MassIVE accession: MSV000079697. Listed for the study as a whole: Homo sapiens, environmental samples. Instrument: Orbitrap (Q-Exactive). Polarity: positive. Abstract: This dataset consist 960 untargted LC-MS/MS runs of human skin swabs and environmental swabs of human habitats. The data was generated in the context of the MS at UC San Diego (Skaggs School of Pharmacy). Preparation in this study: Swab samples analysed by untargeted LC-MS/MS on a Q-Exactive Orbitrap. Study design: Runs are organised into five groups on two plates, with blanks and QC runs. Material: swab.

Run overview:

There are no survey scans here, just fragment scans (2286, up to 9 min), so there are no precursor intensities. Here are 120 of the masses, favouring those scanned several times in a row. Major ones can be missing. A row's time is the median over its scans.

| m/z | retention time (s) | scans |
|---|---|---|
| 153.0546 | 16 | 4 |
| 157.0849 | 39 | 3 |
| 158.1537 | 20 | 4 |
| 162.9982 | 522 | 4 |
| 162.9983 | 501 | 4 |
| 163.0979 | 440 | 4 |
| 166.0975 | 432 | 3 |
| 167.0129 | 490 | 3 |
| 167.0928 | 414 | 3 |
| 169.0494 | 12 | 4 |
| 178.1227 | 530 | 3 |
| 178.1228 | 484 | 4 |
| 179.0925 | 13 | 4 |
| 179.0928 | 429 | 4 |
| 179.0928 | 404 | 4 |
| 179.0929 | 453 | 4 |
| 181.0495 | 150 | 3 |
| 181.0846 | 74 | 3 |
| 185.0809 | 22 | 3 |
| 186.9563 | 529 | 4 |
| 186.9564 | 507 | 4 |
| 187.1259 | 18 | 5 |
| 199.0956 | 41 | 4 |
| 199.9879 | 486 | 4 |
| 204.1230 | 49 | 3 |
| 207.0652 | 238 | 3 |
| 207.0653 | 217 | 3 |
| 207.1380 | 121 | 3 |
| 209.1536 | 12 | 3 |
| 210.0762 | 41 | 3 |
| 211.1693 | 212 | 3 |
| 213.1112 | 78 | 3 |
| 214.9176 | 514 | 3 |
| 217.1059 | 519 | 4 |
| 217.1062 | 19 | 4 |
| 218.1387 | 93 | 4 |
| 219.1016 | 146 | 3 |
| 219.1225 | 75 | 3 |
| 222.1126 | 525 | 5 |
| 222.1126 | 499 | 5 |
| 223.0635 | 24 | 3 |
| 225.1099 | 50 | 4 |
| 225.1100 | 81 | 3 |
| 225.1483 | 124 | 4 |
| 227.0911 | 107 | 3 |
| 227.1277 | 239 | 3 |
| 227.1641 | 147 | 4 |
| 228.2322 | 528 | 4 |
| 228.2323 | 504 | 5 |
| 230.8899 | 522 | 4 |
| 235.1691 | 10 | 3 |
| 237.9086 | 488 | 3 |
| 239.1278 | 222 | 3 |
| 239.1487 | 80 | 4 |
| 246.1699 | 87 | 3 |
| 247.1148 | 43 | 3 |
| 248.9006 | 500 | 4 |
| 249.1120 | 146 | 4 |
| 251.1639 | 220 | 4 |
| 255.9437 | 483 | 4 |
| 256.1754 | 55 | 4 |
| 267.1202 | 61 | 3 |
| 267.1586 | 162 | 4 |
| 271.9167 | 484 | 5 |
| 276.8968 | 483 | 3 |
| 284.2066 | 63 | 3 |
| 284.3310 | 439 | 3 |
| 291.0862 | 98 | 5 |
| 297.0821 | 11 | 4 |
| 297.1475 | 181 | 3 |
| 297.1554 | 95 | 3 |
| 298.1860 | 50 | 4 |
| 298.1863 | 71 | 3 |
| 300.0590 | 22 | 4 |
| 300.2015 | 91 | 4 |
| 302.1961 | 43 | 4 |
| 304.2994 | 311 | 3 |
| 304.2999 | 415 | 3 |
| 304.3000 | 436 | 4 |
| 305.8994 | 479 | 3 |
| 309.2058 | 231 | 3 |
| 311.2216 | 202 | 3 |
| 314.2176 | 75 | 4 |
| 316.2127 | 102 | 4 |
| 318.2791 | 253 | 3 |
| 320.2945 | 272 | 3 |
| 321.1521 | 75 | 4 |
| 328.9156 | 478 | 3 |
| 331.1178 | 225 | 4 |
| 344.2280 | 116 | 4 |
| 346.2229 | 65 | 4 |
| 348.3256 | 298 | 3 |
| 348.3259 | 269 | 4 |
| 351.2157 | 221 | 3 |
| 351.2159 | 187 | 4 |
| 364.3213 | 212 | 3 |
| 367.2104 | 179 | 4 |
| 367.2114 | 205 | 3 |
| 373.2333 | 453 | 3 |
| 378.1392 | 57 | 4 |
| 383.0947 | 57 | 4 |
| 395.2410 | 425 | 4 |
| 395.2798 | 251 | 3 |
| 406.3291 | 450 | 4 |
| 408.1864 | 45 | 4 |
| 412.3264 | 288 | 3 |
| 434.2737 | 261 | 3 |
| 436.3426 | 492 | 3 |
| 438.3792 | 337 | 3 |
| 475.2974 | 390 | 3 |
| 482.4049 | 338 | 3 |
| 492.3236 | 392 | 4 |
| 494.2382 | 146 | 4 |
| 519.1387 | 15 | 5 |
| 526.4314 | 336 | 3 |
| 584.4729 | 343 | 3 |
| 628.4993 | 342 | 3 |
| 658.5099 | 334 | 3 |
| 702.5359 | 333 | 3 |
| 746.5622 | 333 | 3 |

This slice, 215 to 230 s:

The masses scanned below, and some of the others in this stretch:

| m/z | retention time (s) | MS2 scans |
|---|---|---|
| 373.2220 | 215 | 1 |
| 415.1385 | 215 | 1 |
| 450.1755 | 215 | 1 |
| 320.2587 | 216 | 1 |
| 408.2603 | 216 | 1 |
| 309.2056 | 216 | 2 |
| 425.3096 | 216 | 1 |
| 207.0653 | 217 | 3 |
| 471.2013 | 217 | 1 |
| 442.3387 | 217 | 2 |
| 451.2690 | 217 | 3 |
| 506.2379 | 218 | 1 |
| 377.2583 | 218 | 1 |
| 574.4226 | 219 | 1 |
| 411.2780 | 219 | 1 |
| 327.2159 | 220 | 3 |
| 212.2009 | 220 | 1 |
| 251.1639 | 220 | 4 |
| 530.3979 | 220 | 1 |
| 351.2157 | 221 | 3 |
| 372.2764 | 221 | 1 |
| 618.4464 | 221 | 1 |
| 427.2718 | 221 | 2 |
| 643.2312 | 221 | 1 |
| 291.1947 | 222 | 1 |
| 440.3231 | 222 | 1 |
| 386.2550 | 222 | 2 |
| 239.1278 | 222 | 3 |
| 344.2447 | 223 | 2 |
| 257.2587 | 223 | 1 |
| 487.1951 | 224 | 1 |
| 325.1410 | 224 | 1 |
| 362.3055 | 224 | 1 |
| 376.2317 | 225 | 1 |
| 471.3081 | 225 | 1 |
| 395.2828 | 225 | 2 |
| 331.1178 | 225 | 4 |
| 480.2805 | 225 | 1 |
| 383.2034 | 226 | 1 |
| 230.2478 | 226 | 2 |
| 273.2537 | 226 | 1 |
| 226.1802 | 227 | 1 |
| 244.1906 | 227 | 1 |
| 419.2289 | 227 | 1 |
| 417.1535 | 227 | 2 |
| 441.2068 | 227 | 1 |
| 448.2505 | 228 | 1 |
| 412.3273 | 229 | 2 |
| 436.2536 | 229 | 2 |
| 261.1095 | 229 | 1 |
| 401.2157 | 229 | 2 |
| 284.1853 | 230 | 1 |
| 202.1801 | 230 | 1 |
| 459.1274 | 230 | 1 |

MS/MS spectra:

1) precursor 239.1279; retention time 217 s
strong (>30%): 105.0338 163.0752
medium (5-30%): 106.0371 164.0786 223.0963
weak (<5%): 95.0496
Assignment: C13H19O4+; most likely C13H18O4 as [M+H]+. No structure assigned. Class: Benzene and substituted derivatives.
Peak formulas, by exact mass:
105.0338 = C7H5O+ (C6H14O3 lost)
163.0752 = C10H11O2+ (C3H8O2 lost)
223.0963 = C12H15O4+ (CH4 lost)

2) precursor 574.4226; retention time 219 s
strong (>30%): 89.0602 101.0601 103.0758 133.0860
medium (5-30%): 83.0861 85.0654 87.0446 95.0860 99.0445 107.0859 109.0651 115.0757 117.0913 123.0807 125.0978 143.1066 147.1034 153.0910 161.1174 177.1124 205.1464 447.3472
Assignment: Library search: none. No confident formula. Low-mass fragments fit 161.1174 C8H17O3+, 143.1066 C8H15O2+, 123.0807 C8H11O+, 117.0913 C6H13O2+, 115.0757 C6H11O2+, 109.0651 C7H9O+, 107.0859 C8H11+, 103.0758 C5H11O2+, 101.0601 C5H9O2+, 99.0445 C5H7O2+, 95.0860 C7H11+, 89.0602 C4H9O2+, 87.0446 C4H7O2+, 85.0654 C5H9O+, 83.0861 C6H11+. Often a marker: 89.0602 (polyethylene glycol unit); isomers are possible.

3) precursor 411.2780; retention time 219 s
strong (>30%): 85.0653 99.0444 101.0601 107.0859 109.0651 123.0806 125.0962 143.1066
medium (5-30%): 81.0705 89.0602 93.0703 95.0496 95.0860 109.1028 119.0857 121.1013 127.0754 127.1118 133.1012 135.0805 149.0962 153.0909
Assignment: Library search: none. No confident formula. Low-mass fragments fit 149.0962 C10H13O+, 143.1066 C8H15O2+, 135.0805 C9H11O+, 127.1118 C8H15O+, 127.0754 C7H11O2+, 125.0962 C8H13O+, 123.0806 C8H11O+, 121.1013 C9H13+, 119.0857 C9H11+, 109.0651 C7H9O+, 107.0859 C8H11+, 101.0601 C5H9O2+, 99.0444 C5H7O2+, 95.0860 C7H11+, 95.0496 C6H7O+, 93.0703 C7H9+, 89.0602 C4H9O2+, 85.0653 C5H9O+, 81.0705 C6H9+. Often a marker: 89.0602 (polyethylene glycol unit); isomers are possible.

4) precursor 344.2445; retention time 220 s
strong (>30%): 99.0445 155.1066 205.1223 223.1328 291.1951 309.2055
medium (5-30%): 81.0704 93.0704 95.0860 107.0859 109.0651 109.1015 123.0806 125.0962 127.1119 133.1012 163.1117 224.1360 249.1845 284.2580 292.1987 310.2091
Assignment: C18H34NO5+; most likely C18H30O5 as [M+NH4]+. No structure assigned.
Peak formulas, by exact mass:
81.0704 = C6H9+
93.0704 = C7H9+
95.0860 = C7H11+
99.0445 = C5H7O2+
107.0859 = C8H11+
109.0651 = C7H9O+
109.1015 = C8H13+
123.0806 = C8H11O+
125.0962 = C8H13O+
127.1119 = C8H15O+
155.1066 = C9H15O2+ (C9H19NO3 lost)
163.1117 = C11H15O+
249.1845 = C16H25O2+
291.1951 = C18H27O3+ (2 H2O + NH3 lost)
309.2055 = C18H29O4+ (H2O + NH3 lost)

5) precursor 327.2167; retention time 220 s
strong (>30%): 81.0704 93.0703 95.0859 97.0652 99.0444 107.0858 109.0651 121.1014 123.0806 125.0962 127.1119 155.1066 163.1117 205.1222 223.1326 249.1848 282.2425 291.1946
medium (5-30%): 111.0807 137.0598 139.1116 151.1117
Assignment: The ion is C18H31O5+.
Peak formulas, by exact mass:
81.0704 = C6H9+
93.0703 = C7H9+
95.0859 = C7H11+
97.0652 = C6H9O+
99.0444 = C5H7O2+
107.0858 = C8H11+
109.0651 = C7H9O+
111.0807 = C7H11O+
121.1014 = C9H13+
123.0806 = C8H11O+
125.0962 = C8H13O+
127.1119 = C8H15O+
137.0598 = C8H9O2+ (C10H22O3 lost)
139.1116 = C9H15O+ (C9H16O4 lost)
151.1117 = C10H15O+ (C8H16O4 lost)
155.1066 = C9H15O2+ (C9H16O3 lost)
163.1117 = C11H15O+ (C7H16O4 lost)
223.1326 = C13H19O3+ (C5H12O2 lost)
249.1848 = C16H25O2+ (C2H6O3 lost)
291.1946 = C18H27O3+ (2 H2O lost)

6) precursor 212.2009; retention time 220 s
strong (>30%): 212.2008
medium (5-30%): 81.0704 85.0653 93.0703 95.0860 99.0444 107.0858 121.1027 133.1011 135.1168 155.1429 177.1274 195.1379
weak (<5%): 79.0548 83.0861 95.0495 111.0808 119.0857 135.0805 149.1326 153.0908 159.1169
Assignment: C13H26NO+; most likely C13H25NO as [M+H]+. No structure assigned.
Peak formulas, by exact mass:
79.0548 = C6H7+
81.0704 = C6H9+ (C7H17NO lost)
83.0861 = C6H11+ (C7H15NO lost)
85.0653 = C5H9O+ (C8H17N lost)
93.0703 = C7H9+
95.0495 = C6H7O+
95.0860 = C7H11+ (C6H15NO lost)
107.0858 = C8H11+
111.0808 = C7H11O+ (C6H15N lost)
135.1168 = C10H15+
149.1326 = C11H17+
155.1429 = C10H19O+ (C3H7N lost)
212.2008 = C13H26NO+ (precursor)

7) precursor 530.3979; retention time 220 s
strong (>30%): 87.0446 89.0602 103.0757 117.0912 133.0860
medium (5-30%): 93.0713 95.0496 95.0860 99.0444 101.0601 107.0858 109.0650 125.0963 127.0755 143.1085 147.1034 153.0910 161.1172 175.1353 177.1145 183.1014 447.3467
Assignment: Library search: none. No confident formula. Low-mass fragments fit 161.1172 C8H17O3+, 127.0755 C7H11O2+, 125.0963 C8H13O+, 117.0912 C6H13O2+, 109.0650 C7H9O+, 107.0858 C8H11+, 103.0757 C5H11O2+, 101.0601 C5H9O2+, 99.0444 C5H7O2+, 95.0860 C7H11+, 95.0496 C6H7O+, 89.0602 C4H9O2+, 87.0446 C4H7O2+. Often a marker: 89.0602 (polyethylene glycol unit); isomers are possible.

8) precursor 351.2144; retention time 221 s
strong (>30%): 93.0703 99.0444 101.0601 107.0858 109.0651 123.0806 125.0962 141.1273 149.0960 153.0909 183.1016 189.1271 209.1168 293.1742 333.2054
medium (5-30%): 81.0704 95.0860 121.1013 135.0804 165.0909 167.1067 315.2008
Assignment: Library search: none. Formula candidates: C18H32NaO5+, score 0.43. Neutral losses: H2O to 333.2054. Low-mass fragments fit 141.1273 C9H17O+, 135.0804 C9H11O+, 125.0962 C8H13O+, 123.0806 C8H11O+, 121.1013 C9H13+, 109.0651 C7H9O+, 107.0858 C8H11+, 101.0601 C5H9O2+, 99.0444 C5H7O2+, 95.0860 C7H11+, 93.0703 C7H9+, 81.0704 C6H9+.

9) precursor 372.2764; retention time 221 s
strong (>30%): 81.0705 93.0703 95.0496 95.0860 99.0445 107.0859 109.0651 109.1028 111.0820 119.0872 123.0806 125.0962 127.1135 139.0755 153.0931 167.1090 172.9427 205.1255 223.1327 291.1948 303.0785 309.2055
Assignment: C20H38NO5+; most likely C20H34O5 as [M+NH4]+. No structure assigned. A better scan would help confirm this.
Peak formulas, by exact mass:
81.0705 = C6H9+
93.0703 = C7H9+
95.0496 = C6H7O+
95.0860 = C7H11+
99.0445 = C5H7O2+
107.0859 = C8H11+
109.0651 = C7H9O+
123.0806 = C8H11O+
125.0962 = C8H13O+
139.0755 = C8H11O2+
291.1948 = C18H27O3+
309.2055 = C18H29O4+

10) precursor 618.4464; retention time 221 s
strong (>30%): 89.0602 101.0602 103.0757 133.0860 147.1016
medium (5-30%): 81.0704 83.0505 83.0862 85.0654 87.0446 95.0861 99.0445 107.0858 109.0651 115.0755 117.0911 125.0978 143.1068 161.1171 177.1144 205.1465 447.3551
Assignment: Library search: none. No confident formula. Low-mass fragments fit 147.1016 C7H15O3+, 143.1068 C8H15O2+, 117.0911 C6H13O2+, 115.0755 C6H11O2+, 109.0651 C7H9O+, 107.0858 C8H11+, 103.0757 C5H11O2+, 101.0602 C5H9O2+, 99.0445 C5H7O2+, 95.0861 C7H11+, 89.0602 C4H9O2+, 87.0446 C4H7O2+, 85.0654 C5H9O+, 83.0862 C6H11+, 81.0704 C6H9+. Often a marker: 89.0602 (polyethylene glycol unit); isomers are possible.

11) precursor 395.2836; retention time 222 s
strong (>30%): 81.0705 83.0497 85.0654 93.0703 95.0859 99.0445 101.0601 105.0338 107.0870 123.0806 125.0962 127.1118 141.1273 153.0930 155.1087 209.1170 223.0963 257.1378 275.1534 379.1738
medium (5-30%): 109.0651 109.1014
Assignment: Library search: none. No confident formula. Low-mass fragments fit 141.1273 C9H17O+, 127.1118 C8H15O+, 125.0962 C8H13O+, 123.0806 C8H11O+, 109.1014 C8H13+, 109.0651 C7H9O+, 101.0601 C5H9O2+, 99.0445 C5H7O2+, 95.0859 C7H11+, 93.0703 C7H9+, 85.0654 C5H9O+, 83.0497 C5H7O+, 81.0705 C6H9+.

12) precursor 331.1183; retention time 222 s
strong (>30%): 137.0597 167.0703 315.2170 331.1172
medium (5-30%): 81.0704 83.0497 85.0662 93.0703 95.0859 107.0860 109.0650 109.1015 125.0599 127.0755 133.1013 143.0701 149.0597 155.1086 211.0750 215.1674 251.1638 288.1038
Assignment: The ion is C18H19O6+.
Peak formulas, by exact mass:
81.0704 = C6H9+
83.0497 = C5H7O+
93.0703 = C7H9+
95.0859 = C7H11+
107.0860 = C8H11+
109.0650 = C7H9O+
109.1015 = C8H13+
125.0599 = C7H9O2+
127.0755 = C7H11O2+
137.0597 = C8H9O2+ (C10H10O4 lost)
143.0701 = C7H11O3+ (C11H8O3 lost)
149.0597 = C9H9O2+ (C9H10O4 lost)
167.0703 = C9H11O3+ (C9H8O3 lost)
211.0750 = C14H11O2+ (C4H8O4 lost)
331.1172 = C18H19O6+ (precursor)

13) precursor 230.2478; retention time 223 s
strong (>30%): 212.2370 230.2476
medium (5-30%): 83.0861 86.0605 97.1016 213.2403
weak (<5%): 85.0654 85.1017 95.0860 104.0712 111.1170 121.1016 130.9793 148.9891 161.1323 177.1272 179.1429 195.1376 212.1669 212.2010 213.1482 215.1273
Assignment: C14H32NO+; most likely C14H31NO as [M+H]+. No structure assigned.
Peak formulas, by exact mass:
83.0861 = C6H11+
97.1016 = C7H13+
111.1170 = C8H15+
212.2370 = C14H30N+ (H2O lost)
230.2476 = C14H32NO+ (precursor)

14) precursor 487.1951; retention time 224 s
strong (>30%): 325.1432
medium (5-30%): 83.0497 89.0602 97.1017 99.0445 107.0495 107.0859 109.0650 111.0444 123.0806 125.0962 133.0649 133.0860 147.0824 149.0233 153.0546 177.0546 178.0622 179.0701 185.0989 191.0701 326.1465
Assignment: Ion formula probably C26H31O9+. A better scan would help confirm this.
Peak formulas, by exact mass:
83.0497 = C5H7O+
89.0602 = C4H9O2+
97.1017 = C7H13+
99.0445 = C5H7O2+
107.0495 = C7H7O+
107.0859 = C8H11+
109.0650 = C7H9O+
111.0444 = C6H7O2+
123.0806 = C8H11O+
125.0962 = C8H13O+
133.0649 = C9H9O+
149.0233 = C8H5O3+
153.0546 = C8H9O3+
177.0546 = C10H9O3+
178.0622 = C10H10O3+•
179.0701 = C10H11O3+
191.0701 = C11H11O3+
325.1432 = C20H21O4+ (C6H10O5 lost)

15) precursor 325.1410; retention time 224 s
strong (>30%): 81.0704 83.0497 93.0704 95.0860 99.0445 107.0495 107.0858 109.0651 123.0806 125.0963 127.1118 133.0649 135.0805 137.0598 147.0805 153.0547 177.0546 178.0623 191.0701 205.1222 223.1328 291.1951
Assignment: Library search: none. Formula candidates: C13H26O7P+, score 0.49; C18H22NaO4+, score 0.08. Low-mass fragments fit 153.0547 C8H9O3+, 135.0805 C9H11O+, 127.1118 C8H15O+, 125.0963 C8H13O+, 123.0806 C8H11O+, 109.0651 C7H9O+, 107.0858 C8H11+, 107.0495 C7H7O+, 99.0445 C5H7O2+, 95.0860 C7H11+, 93.0704 C7H9+, 83.0497 C5H7O+, 81.0704 C6H9+.

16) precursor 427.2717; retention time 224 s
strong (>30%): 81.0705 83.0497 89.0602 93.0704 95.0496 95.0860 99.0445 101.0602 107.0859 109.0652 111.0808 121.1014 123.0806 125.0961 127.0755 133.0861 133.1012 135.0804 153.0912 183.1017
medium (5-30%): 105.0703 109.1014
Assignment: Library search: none. No confident formula. Low-mass fragments fit 135.0804 C9H11O+, 127.0755 C7H11O2+, 125.0961 C8H13O+, 123.0806 C8H11O+, 121.1014 C9H13+, 111.0808 C7H11O+, 109.1014 C8H13+, 109.0652 C7H9O+, 107.0859 C8H11+, 105.0703 C8H9+, 101.0602 C5H9O2+, 99.0445 C5H7O2+, 95.0860 C7H11+, 95.0496 C6H7O+, 93.0704 C7H9+, 89.0602 C4H9O2+, 83.0497 C5H7O+, 81.0705 C6H9+. Often a marker: 89.0602 (polyethylene glycol unit); isomers are possible.

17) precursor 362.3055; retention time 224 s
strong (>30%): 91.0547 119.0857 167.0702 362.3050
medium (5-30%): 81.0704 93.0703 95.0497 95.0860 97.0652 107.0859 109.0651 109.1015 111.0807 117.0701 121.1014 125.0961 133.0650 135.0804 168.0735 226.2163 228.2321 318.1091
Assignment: Ion formula probably C23H40NO2+.
Peak formulas, by exact mass:
81.0704 = C6H9+
91.0547 = C7H7+
93.0703 = C7H9+
95.0497 = C6H7O+
95.0860 = C7H11+
97.0652 = C6H9O+
107.0859 = C8H11+
109.0651 = C7H9O+
109.1015 = C8H13+
111.0807 = C7H11O+
117.0701 = C9H9+
119.0857 = C9H11+
121.1014 = C9H13+
125.0961 = C8H13O+
133.0650 = C9H9O+
135.0804 = C9H11O+
226.2163 = C14H28NO+ (C9H12O lost)
228.2321 = C14H30NO+ (C9H10O lost)
362.3050 = C23H40NO2+ (precursor)

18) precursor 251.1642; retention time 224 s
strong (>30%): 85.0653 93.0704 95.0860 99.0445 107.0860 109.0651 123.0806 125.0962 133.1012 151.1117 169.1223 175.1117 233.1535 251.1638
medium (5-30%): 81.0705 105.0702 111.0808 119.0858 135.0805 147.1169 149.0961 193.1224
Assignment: The ion is C15H23O3+.
Peak formulas, by exact mass:
81.0705 = C6H9+ (C9H14O3 lost)
85.0653 = C5H9O+ (C10H14O2 lost)
93.0704 = C7H9+ (C8H14O3 lost)
95.0860 = C7H11+ (C8H12O3 lost)
99.0445 = C5H7O2+ (C10H16O lost)
105.0702 = C8H9+ (C7H14O3 lost)
107.0860 = C8H11+ (C7H12O3 lost)
109.0651 = C7H9O+ (C8H14O2 lost)
111.0808 = C7H11O+ (C8H12O2 lost)
119.0858 = C9H11+ (C6H12O3 lost)
123.0806 = C8H11O+ (C7H12O2 lost)
125.0962 = C8H13O+ (C7H10O2 lost)
135.0805 = C9H11O+ (C6H12O2 lost)
147.1169 = C11H15+ (C4H8O3 lost)
149.0961 = C10H13O+ (C5H10O2 lost)
151.1117 = C10H15O+ (C5H8O2 lost)
169.1223 = C10H17O2+ (C5H6O lost)
175.1117 = C12H15O+ (C3H8O2 lost)
193.1224 = C12H17O2+ (C3H6O lost)
233.1535 = C15H21O2+ (H2O lost)
251.1638 = C15H23O3+ (precursor)

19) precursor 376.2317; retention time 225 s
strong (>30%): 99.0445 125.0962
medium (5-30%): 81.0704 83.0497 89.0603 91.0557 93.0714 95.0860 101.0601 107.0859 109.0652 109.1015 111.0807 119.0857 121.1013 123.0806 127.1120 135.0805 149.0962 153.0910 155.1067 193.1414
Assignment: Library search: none. Formula candidates: C18H34NO7+, score 0.20. Low-mass fragments fit 155.1067 C9H15O2+, 149.0962 C10H13O+, 135.0805 C9H11O+, 127.1120 C8H15O+, 125.0962 C8H13O+, 123.0806 C8H11O+, 121.1013 C9H13+, 119.0857 C9H11+, 111.0807 C7H11O+, 109.1015 C8H13+, 109.0652 C7H9O+, 107.0859 C8H11+, 101.0601 C5H9O2+, 99.0445 C5H7O2+, 95.0860 C7H11+, 89.0603 C4H9O2+, 83.0497 C5H7O+, 81.0704 C6H9+. Often a marker: 89.0603 (polyethylene glycol unit); isomers are possible.

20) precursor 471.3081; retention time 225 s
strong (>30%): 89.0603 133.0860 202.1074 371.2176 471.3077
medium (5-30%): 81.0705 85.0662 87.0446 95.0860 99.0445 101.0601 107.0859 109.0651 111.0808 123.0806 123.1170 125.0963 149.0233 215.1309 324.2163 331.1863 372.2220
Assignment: Ion formula probably C24H43N2O7+. A better scan would help confirm this.
Peak formulas, by exact mass:
81.0705 = C6H9+
87.0446 = C4H7O2+
95.0860 = C7H11+
99.0445 = C5H7O2+
101.0601 = C5H9O2+
107.0859 = C8H11+
109.0651 = C7H9O+
111.0808 = C7H11O+
123.0806 = C8H11O+
123.1170 = C9H15+
125.0963 = C8H13O+
149.0233 = C8H5O3+
202.1074 = C9H16NO4+
215.1309 = C14H17NO+•
324.2163 = C18H30NO4+ (C6H13NO3 lost)
331.1863 = C15H27N2O6+ (C9H16O lost)
371.2176 = C18H31N2O6+ (C6H12O lost)
471.3077 = C24H43N2O7+ (precursor)

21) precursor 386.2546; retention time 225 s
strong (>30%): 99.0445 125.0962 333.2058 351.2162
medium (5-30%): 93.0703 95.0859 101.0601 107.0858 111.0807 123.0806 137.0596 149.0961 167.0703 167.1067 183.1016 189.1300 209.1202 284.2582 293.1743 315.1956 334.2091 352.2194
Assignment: Ion formula probably C20H36NO6+. A better scan would help confirm this.
Peak formulas, by exact mass:
93.0703 = C7H9+
95.0859 = C7H11+
99.0445 = C5H7O2+
101.0601 = C5H9O2+
107.0858 = C8H11+
111.0807 = C7H11O+
123.0806 = C8H11O+
125.0962 = C8H13O+
137.0596 = C8H9O2+
149.0961 = C10H13O+
167.0703 = C9H11O3+
167.1067 = C10H15O2+
183.1016 = C10H15O3+
209.1202 = C15H15N+•
284.2582 = C17H34NO2+ (C3H2O4 lost)
293.1743 = C17H25O4+
315.1956 = C20H27O3+
333.2058 = C20H29O4+ (2 H2O + NH3 lost)
351.2162 = C20H31O5+ (H2O + NH3 lost)

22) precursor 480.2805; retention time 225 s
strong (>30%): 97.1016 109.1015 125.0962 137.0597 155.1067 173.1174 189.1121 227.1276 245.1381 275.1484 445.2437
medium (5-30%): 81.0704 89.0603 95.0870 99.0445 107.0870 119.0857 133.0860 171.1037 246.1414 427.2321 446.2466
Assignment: Ion formula probably C22H42NO10+.
Peak formulas, by exact mass:
81.0704 = C6H9+
89.0603 = C4H9O2+
97.1016 = C7H13+
99.0445 = C5H7O2+
109.1015 = C8H13+
119.0857 = C9H11+
125.0962 = C8H13O+
137.0597 = C8H9O2+
155.1067 = C9H15O2+
171.1037 = C12H13N+•
173.1174 = C9H17O3+
189.1121 = C9H17O4+
227.1276 = C12H19O4+
245.1381 = C12H21O5+
275.1484 = C13H23O6+
427.2321 = C22H35O8+ (2 H2O + NH3 lost)
445.2437 = C22H37O9+ (H2O + NH3 lost)

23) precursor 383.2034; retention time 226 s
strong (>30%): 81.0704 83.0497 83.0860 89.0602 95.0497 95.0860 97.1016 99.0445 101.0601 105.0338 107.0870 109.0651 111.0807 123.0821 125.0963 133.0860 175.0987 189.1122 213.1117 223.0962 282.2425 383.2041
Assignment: Ion formula probably C18H32NaO7+. This spectrum alone may not be enough to confirm it.
Chance of each structure for C18H32O7 [M+Na]+:
Tributyl citrate, CCCCOC(=O)CC(O)(CC(=O)OCCCC)C(=O)OCCCC (43%)
not listed (57%)
Peak formulas, by exact mass:
81.0704 = C6H9+
83.0497 = C5H7O+
83.0860 = C6H11+
89.0602 = C4H9O2+
95.0497 = C6H7O+
95.0860 = C7H11+
97.1016 = C7H13+
99.0445 = C5H7O2+
101.0601 = C5H9O2+
105.0338 = C7H5O+
109.0651 = C7H9O+
111.0807 = C7H11O+
125.0963 = C8H13O+
189.1122 = C9H17O4+ (C9H15NaO3 lost)
213.1117 = C11H17O4+ (C7H15NaO3 lost)
383.2041 = C18H32NaO7+ (precursor)

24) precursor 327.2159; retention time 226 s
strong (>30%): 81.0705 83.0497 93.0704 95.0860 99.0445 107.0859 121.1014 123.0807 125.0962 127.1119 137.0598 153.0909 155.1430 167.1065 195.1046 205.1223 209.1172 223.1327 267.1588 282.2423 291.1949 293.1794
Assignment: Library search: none. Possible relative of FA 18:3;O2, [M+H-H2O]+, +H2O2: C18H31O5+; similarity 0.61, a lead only. Formula candidates: C18H31O5+, score 0.64. If C18H31O5+: assigned ions: 291.1949 C18H27O3+, 267.1588 C15H23O4+, 223.1327 C13H19O3+, 209.1172 C12H17O3+, 167.1065 C10H15O2+, 155.1430 C10H19O+, 153.0909 C9H13O2+, 137.0598 C8H9O2+, 127.1119 C8H15O+, 125.0962 C8H13O+, 123.0807 C8H11O+, 121.1014 C9H13+, 107.0859 C8H11+, 99.0445 C5H7O2+, 95.0860 C7H11+, 93.0704 C7H9+, 83.0497 C5H7O+, 81.0705 C6H9+. Neutral losses: 2 H2O to 291.1949.

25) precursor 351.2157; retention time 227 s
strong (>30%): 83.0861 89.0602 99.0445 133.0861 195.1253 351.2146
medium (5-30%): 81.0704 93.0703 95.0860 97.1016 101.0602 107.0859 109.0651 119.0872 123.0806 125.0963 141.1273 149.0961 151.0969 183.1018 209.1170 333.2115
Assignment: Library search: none. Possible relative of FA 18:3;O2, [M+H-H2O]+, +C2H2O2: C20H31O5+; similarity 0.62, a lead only. Formula candidates: C20H31O5+, score 0.33. Low-mass fragments fit 151.0969 C6H15O4+, 149.0961 C10H13O+, 125.0963 C8H13O+, 123.0806 C8H11O+, 109.0651 C7H9O+, 107.0859 C8H11+, 101.0602 C5H9O2+, 99.0445 C5H7O2+, 97.1016 C7H13+, 95.0860 C7H11+, 93.0703 C7H9+, 89.0602 C4H9O2+, 83.0861 C6H11+, 81.0704 C6H9+. Often a marker: 89.0602 (polyethylene glycol unit); isomers are possible.

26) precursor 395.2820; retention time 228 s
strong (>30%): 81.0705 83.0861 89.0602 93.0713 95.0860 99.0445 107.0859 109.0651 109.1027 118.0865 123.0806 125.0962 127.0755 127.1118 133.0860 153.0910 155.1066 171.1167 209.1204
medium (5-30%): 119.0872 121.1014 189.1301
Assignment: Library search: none. No confident formula. Low-mass fragments fit 171.1167 C13H15+, 155.1066 C9H15O2+, 127.1118 C8H15O+, 127.0755 C7H11O2+, 125.0962 C8H13O+, 123.0806 C8H11O+, 121.1014 C9H13+, 118.0865 C5H12NO2+, 109.0651 C7H9O+, 107.0859 C8H11+, 99.0445 C5H7O2+, 95.0860 C7H11+, 89.0602 C4H9O2+, 83.0861 C6H11+, 81.0705 C6H9+. Often a marker: 89.0602 (polyethylene glycol unit); isomers are possible.

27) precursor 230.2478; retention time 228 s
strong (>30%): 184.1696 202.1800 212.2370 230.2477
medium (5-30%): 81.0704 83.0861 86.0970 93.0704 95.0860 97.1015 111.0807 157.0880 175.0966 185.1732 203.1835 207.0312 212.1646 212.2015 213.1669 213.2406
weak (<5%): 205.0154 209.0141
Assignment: C14H32NO+; most likely C14H31NO as [M+H]+. No structure assigned. Much of the strong signal is not assigned to this ion.

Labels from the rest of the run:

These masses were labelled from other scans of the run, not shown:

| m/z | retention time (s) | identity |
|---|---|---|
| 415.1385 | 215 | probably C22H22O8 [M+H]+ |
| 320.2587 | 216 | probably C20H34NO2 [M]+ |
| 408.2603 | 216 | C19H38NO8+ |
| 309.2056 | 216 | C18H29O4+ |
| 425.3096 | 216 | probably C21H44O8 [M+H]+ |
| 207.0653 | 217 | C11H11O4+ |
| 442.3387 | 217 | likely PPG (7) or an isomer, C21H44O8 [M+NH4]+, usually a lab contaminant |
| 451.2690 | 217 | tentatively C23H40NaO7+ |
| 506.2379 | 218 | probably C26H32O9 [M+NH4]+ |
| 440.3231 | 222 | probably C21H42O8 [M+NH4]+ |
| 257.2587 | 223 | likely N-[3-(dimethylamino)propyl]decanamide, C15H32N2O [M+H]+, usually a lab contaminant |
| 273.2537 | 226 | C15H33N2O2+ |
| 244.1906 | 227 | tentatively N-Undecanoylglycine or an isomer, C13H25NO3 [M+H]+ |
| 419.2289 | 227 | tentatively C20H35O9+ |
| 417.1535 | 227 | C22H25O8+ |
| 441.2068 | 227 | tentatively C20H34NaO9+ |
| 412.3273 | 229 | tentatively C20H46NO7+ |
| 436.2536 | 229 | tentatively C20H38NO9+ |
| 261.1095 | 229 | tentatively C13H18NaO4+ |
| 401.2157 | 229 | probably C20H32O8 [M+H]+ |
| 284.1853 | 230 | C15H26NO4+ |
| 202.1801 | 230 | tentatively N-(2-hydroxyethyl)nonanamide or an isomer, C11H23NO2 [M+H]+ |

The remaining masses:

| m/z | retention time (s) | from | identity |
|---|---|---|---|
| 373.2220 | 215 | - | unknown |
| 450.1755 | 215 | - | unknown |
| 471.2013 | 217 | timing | probably [M+H-H2O]+ of the molecule that gives 506.2379 (C26H32O9) |
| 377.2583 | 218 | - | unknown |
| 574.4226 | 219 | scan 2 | unknown |
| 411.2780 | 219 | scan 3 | unknown |
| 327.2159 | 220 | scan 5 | C18H31O5+ |
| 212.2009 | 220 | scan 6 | probably C13H25NO [M+H]+ |
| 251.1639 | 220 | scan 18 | C15H23O3+ |
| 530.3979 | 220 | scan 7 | unknown |
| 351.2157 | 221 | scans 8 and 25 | unknown |
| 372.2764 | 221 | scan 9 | probably C20H34O5 [M+NH4]+ |
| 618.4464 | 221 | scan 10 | unknown |
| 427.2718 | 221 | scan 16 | unknown |
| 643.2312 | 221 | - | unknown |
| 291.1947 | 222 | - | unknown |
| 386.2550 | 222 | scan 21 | tentatively C20H36NO6+ |
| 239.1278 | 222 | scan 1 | probably C13H18O4 [M+H]+ |
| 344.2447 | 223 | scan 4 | probably C18H30O5 [M+NH4]+ |
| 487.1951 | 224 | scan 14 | tentatively C26H31O9+ |
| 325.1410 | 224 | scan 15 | unknown |
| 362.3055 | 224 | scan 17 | tentatively C23H40NO2+ |
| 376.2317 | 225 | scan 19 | unknown |
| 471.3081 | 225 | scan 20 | tentatively C24H43N2O7+ |
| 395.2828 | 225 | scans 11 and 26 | unknown |
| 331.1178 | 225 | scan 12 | C18H19O6+ |
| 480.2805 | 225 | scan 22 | tentatively C22H42NO10+ |
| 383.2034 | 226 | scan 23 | tentatively C18H32NaO7+ |
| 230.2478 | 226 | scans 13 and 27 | probably C14H31NO [M+H]+ |
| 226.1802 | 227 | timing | probably [M+H-H2O]+ of the molecule that gives 244.1906 (tentatively N-Undecanoylglycine or an isomer) |
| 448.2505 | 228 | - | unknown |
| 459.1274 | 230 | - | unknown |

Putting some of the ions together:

- At 218 s, 2 masses probably come from one molecule, C26H32O9: 506.2379 [M+NH4]+ and 471.2013 [M+H-H2O]+.
- At 227 s, 2 masses probably come from one molecule, tentatively N-Undecanoylglycine or an isomer (C13H25NO3): 244.1906 [M+H]+ and 226.1802 [M+H-H2O]+.